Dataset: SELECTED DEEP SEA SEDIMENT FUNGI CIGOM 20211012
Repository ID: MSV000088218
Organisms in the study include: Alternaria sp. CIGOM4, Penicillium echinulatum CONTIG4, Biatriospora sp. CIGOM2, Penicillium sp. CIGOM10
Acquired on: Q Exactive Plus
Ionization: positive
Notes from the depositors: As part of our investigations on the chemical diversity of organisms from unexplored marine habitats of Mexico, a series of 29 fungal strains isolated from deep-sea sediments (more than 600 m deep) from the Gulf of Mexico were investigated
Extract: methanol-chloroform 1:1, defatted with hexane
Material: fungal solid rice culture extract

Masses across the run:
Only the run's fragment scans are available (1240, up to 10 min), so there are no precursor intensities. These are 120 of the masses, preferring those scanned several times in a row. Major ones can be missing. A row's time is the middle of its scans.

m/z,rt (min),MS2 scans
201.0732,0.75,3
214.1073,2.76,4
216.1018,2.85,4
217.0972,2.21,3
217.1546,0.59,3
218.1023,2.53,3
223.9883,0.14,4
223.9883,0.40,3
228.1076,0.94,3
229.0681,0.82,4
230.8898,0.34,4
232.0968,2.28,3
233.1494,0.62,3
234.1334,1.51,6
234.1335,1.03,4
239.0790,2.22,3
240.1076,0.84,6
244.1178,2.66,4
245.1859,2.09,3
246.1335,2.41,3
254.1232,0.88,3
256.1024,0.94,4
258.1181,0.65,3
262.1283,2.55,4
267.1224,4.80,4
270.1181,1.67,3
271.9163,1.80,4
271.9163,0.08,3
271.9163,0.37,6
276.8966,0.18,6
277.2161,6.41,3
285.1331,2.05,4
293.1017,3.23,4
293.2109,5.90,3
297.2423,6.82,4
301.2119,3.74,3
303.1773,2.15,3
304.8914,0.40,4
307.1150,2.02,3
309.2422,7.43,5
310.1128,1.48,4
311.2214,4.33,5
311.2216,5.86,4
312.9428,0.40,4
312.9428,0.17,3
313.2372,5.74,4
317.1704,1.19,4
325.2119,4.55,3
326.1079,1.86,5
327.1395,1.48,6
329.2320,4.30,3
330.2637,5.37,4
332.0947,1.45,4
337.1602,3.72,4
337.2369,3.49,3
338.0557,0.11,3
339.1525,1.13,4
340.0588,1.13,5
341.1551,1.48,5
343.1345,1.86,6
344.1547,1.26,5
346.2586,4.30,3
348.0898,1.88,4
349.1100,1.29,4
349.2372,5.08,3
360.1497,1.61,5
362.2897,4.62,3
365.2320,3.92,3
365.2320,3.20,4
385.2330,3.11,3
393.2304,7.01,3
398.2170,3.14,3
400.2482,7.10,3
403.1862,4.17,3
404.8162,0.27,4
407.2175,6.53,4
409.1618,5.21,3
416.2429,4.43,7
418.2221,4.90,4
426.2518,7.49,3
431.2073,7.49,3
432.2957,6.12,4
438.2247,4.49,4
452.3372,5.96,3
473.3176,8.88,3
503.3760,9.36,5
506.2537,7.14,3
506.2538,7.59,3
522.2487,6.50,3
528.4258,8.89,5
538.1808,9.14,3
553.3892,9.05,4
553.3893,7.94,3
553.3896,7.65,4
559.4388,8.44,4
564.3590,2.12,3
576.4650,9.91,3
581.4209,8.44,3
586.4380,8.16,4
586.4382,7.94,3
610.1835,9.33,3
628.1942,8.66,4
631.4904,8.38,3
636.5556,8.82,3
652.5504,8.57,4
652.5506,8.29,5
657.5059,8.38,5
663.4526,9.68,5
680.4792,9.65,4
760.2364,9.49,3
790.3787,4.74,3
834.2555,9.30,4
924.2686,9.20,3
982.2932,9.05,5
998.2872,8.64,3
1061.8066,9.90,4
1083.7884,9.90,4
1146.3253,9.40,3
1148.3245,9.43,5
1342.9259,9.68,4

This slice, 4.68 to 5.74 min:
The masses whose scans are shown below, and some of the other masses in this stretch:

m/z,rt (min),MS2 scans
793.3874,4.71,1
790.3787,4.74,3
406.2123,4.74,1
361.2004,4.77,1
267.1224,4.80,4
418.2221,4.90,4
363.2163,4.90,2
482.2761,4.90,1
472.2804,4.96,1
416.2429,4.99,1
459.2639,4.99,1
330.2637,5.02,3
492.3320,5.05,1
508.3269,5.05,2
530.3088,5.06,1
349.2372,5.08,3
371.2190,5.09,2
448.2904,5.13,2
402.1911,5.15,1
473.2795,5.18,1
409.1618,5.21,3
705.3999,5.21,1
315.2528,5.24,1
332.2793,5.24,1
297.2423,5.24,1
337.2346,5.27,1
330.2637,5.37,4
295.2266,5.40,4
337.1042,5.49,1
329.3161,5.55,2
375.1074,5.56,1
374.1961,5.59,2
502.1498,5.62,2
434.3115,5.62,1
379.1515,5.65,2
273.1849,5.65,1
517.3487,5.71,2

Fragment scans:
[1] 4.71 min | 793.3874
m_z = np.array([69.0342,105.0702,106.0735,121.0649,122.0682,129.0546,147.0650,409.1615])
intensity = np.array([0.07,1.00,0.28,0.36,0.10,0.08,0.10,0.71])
Fragments with one fitting formula: 129.0546 C6H9O3+, 121.0649 C8H9O+, 105.0702 C8H9+.

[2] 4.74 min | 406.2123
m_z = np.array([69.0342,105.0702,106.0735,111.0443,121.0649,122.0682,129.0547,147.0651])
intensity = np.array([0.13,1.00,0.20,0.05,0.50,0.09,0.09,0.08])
Assigned product ions: 121.0649 C8H9O+, 105.0702 C8H9+, 69.0342 C4H5O+. Tentative composition C24H28N3O3+. Estimated probability 0.58.

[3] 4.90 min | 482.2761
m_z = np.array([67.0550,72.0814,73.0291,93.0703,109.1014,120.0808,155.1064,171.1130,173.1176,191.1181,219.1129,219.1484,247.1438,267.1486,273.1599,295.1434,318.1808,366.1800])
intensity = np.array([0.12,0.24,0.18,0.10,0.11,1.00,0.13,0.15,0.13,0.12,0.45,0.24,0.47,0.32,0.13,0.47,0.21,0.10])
Candidate ion formulas, none certain: C26H36N5O4+, score 0.10. Fragments with one fitting formula: 173.1176 C9H17O3+, 171.1130 C8H15N2O2+, 120.0808 C8H10N+, 109.1014 C8H13+, 72.0814 C4H10N+. Often a marker: 120.0808 (phenylalanine immonium); isomers are possible.

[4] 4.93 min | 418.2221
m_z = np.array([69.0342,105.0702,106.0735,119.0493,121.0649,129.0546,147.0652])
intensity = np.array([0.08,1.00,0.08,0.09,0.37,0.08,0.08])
Tentative composition C23H32NO6+. A better scan would help confirm this. Estimated probability 0.72.

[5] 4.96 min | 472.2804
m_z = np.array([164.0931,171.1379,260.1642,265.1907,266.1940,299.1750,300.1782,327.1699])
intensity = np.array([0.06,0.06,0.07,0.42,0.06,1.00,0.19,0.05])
Fragments with one fitting formula: 171.1379 C10H19O2+, 164.0931 C7H10N5+.

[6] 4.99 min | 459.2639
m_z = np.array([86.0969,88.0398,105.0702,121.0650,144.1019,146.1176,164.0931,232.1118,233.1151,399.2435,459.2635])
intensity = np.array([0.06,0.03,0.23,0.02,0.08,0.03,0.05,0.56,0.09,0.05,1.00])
Fragments with one fitting formula: 164.0931 C7H10N5+, 144.1019 C7H14NO2+, 105.0702 C8H9+, 88.0398 C3H6NO2+, 86.0969 C5H12N+.

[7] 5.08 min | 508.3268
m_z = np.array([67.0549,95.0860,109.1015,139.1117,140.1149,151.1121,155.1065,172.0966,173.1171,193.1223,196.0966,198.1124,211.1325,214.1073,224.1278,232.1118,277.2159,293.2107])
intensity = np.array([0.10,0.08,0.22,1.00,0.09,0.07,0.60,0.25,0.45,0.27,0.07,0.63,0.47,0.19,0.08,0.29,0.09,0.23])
Tentative composition C28H46NO7+. Estimated probability 0.63.

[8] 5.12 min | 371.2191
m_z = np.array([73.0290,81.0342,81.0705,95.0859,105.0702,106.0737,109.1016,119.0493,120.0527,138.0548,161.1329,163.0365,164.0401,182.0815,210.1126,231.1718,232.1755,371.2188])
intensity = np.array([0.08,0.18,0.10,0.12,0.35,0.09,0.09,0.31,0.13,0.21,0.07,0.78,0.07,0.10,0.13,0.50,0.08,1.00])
Peaks explained: 231.1718 C14H24NaO+, 163.0365 C7H8NaO3+, 105.0702 C8H9+. Tentative composition C21H32NaO4+. Estimated probability 0.80.

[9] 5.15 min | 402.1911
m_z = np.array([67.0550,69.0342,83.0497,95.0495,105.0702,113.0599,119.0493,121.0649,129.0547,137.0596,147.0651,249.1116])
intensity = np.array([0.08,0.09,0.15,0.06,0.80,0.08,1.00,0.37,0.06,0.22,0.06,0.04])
Tentative composition C22H28NO6+. Estimated probability 0.55.

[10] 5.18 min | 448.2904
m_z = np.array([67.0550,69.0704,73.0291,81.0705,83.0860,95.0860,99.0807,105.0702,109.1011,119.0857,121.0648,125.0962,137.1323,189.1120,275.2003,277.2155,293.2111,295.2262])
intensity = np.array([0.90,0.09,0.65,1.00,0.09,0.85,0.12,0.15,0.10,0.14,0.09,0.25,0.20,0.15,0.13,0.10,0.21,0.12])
Fragments with one fitting formula: 137.1323 C10H17+, 125.0962 C8H13O+, 105.0702 C8H9+, 95.0860 C7H11+, 81.0705 C6H9+.

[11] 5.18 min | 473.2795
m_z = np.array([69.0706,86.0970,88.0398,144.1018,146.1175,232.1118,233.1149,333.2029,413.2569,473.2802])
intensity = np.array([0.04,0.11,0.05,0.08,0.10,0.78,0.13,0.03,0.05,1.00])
Fragments with one fitting formula: 146.1175 C7H16NO2+, 144.1018 C7H14NO2+, 88.0398 C3H6NO2+, 86.0970 C5H12N+.

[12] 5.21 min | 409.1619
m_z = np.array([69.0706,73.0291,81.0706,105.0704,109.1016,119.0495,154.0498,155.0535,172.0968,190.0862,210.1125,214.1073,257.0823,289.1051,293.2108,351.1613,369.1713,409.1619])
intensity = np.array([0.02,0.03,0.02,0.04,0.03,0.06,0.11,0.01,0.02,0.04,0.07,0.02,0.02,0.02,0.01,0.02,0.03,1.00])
Assigned product ions: 369.1713 C22H25O5+, 289.1051 C14H18NaO5+, 119.0495 C8H7O+, 109.1016 C8H13+, 105.0704 C8H9+, 73.0291 C3H5O2+. Tentative composition C22H26NaO6+.

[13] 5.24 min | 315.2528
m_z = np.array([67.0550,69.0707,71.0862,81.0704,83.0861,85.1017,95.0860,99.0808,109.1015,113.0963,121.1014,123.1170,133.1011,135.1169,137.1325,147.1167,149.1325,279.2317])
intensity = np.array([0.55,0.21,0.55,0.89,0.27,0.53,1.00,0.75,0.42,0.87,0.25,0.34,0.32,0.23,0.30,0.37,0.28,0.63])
Peaks explained: 113.0963 C7H13O+, 95.0860 C7H11+, 81.0704 C6H9+. C18H35O4+; most likely C18H34O4 as [M+H]+. No structure assigned. Estimated probability 0.93. Class: Fatty Acyls.

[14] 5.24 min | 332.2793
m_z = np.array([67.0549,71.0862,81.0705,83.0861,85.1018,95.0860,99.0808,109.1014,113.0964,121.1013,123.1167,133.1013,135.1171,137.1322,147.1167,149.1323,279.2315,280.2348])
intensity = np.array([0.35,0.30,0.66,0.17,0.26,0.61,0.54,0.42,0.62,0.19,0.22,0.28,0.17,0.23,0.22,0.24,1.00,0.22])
Appears at about the same time as scan 13, and together they fit one molecule, C18H34O4, as [M+H]+ there and [M+NH4]+ here. The ion is then C18H38NO4+.

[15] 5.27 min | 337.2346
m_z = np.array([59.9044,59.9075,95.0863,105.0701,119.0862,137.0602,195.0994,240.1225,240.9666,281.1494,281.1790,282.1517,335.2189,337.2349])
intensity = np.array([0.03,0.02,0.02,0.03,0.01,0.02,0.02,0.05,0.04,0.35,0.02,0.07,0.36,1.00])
Comes out with scan 13, and together they fit one molecule, C18H34O4, as [M+H]+ there and [M+Na]+ here. That would make the ion C18H34NaO4+.

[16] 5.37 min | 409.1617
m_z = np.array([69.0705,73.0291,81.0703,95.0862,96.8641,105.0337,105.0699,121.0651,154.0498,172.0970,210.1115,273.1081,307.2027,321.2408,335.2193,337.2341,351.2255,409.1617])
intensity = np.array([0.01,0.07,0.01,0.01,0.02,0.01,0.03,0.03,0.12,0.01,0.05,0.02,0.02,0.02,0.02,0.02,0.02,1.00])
The ion is C22H26NaO6+. This ion alone may not settle the call.

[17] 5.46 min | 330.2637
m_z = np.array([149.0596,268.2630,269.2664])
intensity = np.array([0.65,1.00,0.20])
The ion is C18H36NO4+.

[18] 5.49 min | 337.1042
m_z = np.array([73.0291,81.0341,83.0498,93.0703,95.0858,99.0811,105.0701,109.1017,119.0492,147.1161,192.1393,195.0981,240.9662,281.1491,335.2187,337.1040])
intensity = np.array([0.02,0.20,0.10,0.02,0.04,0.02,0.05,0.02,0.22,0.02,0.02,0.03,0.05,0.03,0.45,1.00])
Fragments with one fitting formula: 119.0492 C8H7O+, 105.0701 C8H9+, 95.0858 C7H11+, 83.0498 C5H7O+, 81.0341 C5H5O+.

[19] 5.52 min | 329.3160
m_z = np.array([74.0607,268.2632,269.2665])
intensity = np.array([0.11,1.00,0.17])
[M+H]+ of C19H40N2O2; probably N,N-dimethyl-3-(tetradecanoylamino)propan-1-amine oxide, CCCCCCCCCCCCCC(=O)NCCC[N+](C)(C)[O-] or a near isomer. Estimated probability 0.72. Class: Fatty Acyls.

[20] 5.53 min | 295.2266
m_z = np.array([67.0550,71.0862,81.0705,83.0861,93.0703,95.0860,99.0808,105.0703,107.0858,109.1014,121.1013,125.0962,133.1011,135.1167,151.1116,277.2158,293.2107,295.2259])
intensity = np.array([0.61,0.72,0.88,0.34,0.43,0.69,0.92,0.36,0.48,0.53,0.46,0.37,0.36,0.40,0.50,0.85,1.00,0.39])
Assigned product ions: 99.0808 C6H11O+, 95.0860 C7H11+, 81.0705 C6H9+, 71.0862 C5H11+. The ion is C18H31O3+. Estimated probability 1.00.

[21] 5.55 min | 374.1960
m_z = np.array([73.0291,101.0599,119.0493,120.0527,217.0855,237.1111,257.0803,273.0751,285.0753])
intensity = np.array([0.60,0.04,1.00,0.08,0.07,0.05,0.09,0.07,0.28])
C21H28NO5+; most likely C21H24O5 as [M+NH4]+. No structure assigned. Estimated probability 0.78.

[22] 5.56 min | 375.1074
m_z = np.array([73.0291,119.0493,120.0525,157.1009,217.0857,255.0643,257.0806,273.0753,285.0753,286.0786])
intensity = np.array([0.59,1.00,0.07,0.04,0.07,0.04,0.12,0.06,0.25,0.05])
C19H19O8+; most likely C19H18O8 as [M+H]+. No structure assigned. Estimated probability 0.73.

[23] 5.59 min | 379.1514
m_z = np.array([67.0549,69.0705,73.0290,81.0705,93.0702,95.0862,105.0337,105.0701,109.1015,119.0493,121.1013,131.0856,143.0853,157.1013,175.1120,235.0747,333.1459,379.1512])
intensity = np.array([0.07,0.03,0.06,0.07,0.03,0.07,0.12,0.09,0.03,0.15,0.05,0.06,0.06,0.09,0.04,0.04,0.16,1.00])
Appears at about the same time as scan 21, and the two masses fit one molecule, C21H24O5, as [M+NH4]+ there and [M+Na]+ here. The ion is then C21H24NaO5+.

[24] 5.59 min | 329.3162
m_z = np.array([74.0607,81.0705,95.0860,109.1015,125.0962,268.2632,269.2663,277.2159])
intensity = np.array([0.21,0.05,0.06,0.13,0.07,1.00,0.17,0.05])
[M+H]+ of C19H40N2O2; a weak lead is N,N-dimethyl-3-(tetradecanoylamino)propan-1-amine oxide, CCCCCCCCCCCCCC(=O)NCCC[N+](C)(C)[O-] or something close to it. Estimated probability 0.67. Class: Fatty Acyls.

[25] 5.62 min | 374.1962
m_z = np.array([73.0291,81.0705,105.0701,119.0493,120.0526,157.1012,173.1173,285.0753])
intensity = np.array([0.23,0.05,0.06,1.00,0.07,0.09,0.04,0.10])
C21H28NO5+; most likely C21H24O5 as [M+NH4]+. No structure assigned. Estimated probability 0.76.

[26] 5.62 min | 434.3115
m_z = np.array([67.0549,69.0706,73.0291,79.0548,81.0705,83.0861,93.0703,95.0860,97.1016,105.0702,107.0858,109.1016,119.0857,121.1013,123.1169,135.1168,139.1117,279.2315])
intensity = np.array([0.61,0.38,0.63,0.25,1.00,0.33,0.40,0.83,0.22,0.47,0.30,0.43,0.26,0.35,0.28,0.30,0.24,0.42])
Fragments with one fitting formula: 109.1016 C8H13+, 105.0702 C8H9+, 95.0860 C7H11+, 93.0703 C7H9+, 81.0705 C6H9+.

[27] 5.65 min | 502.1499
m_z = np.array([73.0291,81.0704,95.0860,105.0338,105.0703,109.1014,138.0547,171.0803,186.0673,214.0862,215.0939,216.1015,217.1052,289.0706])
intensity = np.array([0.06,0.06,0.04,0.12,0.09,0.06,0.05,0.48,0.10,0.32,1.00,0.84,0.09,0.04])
Fragments with one fitting formula: 109.1014 C8H13+, 105.0703 C8H9+, 81.0704 C6H9+.

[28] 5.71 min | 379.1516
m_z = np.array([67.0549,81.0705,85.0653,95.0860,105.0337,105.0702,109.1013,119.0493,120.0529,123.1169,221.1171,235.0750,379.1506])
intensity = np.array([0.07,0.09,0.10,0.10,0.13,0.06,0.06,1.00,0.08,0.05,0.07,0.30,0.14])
Comes out with scan 21, and the two masses fit one molecule, C21H24O5, as [M+NH4]+ there and [M+Na]+ here. So this ion is probably C21H24NaO5+.

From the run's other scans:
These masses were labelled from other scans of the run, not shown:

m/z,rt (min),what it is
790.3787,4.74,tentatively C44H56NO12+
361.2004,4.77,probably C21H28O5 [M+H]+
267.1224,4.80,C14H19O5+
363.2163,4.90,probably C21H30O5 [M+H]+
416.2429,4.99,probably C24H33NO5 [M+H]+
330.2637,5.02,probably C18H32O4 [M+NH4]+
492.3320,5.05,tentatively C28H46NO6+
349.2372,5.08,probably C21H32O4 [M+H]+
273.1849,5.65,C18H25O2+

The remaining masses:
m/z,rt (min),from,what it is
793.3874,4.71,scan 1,no label
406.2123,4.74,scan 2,tentatively C24H28N3O3+
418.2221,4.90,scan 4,tentatively C23H32NO6+
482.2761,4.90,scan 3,no label
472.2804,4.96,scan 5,no label
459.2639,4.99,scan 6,no label
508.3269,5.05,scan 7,tentatively C28H46NO7+
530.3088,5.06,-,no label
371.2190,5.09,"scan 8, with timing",probably [M+Na]+ of the molecule that gives 349.2372 (C21H32O4)
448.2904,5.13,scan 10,no label
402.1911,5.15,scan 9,tentatively C22H28NO6+
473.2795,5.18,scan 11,no label
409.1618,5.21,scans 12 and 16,tentatively C22H26NaO6+
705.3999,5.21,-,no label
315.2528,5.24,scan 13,probably C18H34O4 [M+H]+
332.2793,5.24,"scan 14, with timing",probably [M+NH4]+ of the molecule that gives 315.2528 (C18H34O4)
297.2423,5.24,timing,probably [M+H-H2O]+ of the molecule that gives 315.2528 (C18H34O4)
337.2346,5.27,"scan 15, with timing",probably [M+Na]+ of the molecule that gives 315.2528 (C18H34O4)
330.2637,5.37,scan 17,probably C18H36NO4+
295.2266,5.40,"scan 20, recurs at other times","C18H31O3+ (perhaps background, or a peak's tail)"
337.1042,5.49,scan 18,no label
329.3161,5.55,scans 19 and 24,"likely N,N-dimethyl-3-(tetradecanoylamino)propan-1-amine oxide or an isomer, C19H40N2O2 [M+H]+, usually a lab contaminant"
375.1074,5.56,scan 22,probably C19H18O8 [M+H]+
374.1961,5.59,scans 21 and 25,probably C21H24O5 [M+NH4]+
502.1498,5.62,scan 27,no label
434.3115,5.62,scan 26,no label
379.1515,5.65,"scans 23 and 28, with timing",probably [M+Na]+ of the molecule that gives 374.1961 (C21H24O5)
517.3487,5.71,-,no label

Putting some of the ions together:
- At 5.08 min, 2 masses probably come from one molecule, C21H32O4: 349.2372 [M+H]+ and 371.2190 [M+Na]+.
- At 5.24 min, 4 masses probably come from one molecule, C18H34O4: 315.2528 [M+H]+, 337.2346 [M+Na]+, 332.2793 [M+NH4]+ and 297.2423 [M+H-H2O]+.
- At 5.59 min, 2 masses probably come from one molecule, C21H24O5: 374.1961 [M+NH4]+ and 379.1515 [M+Na]+.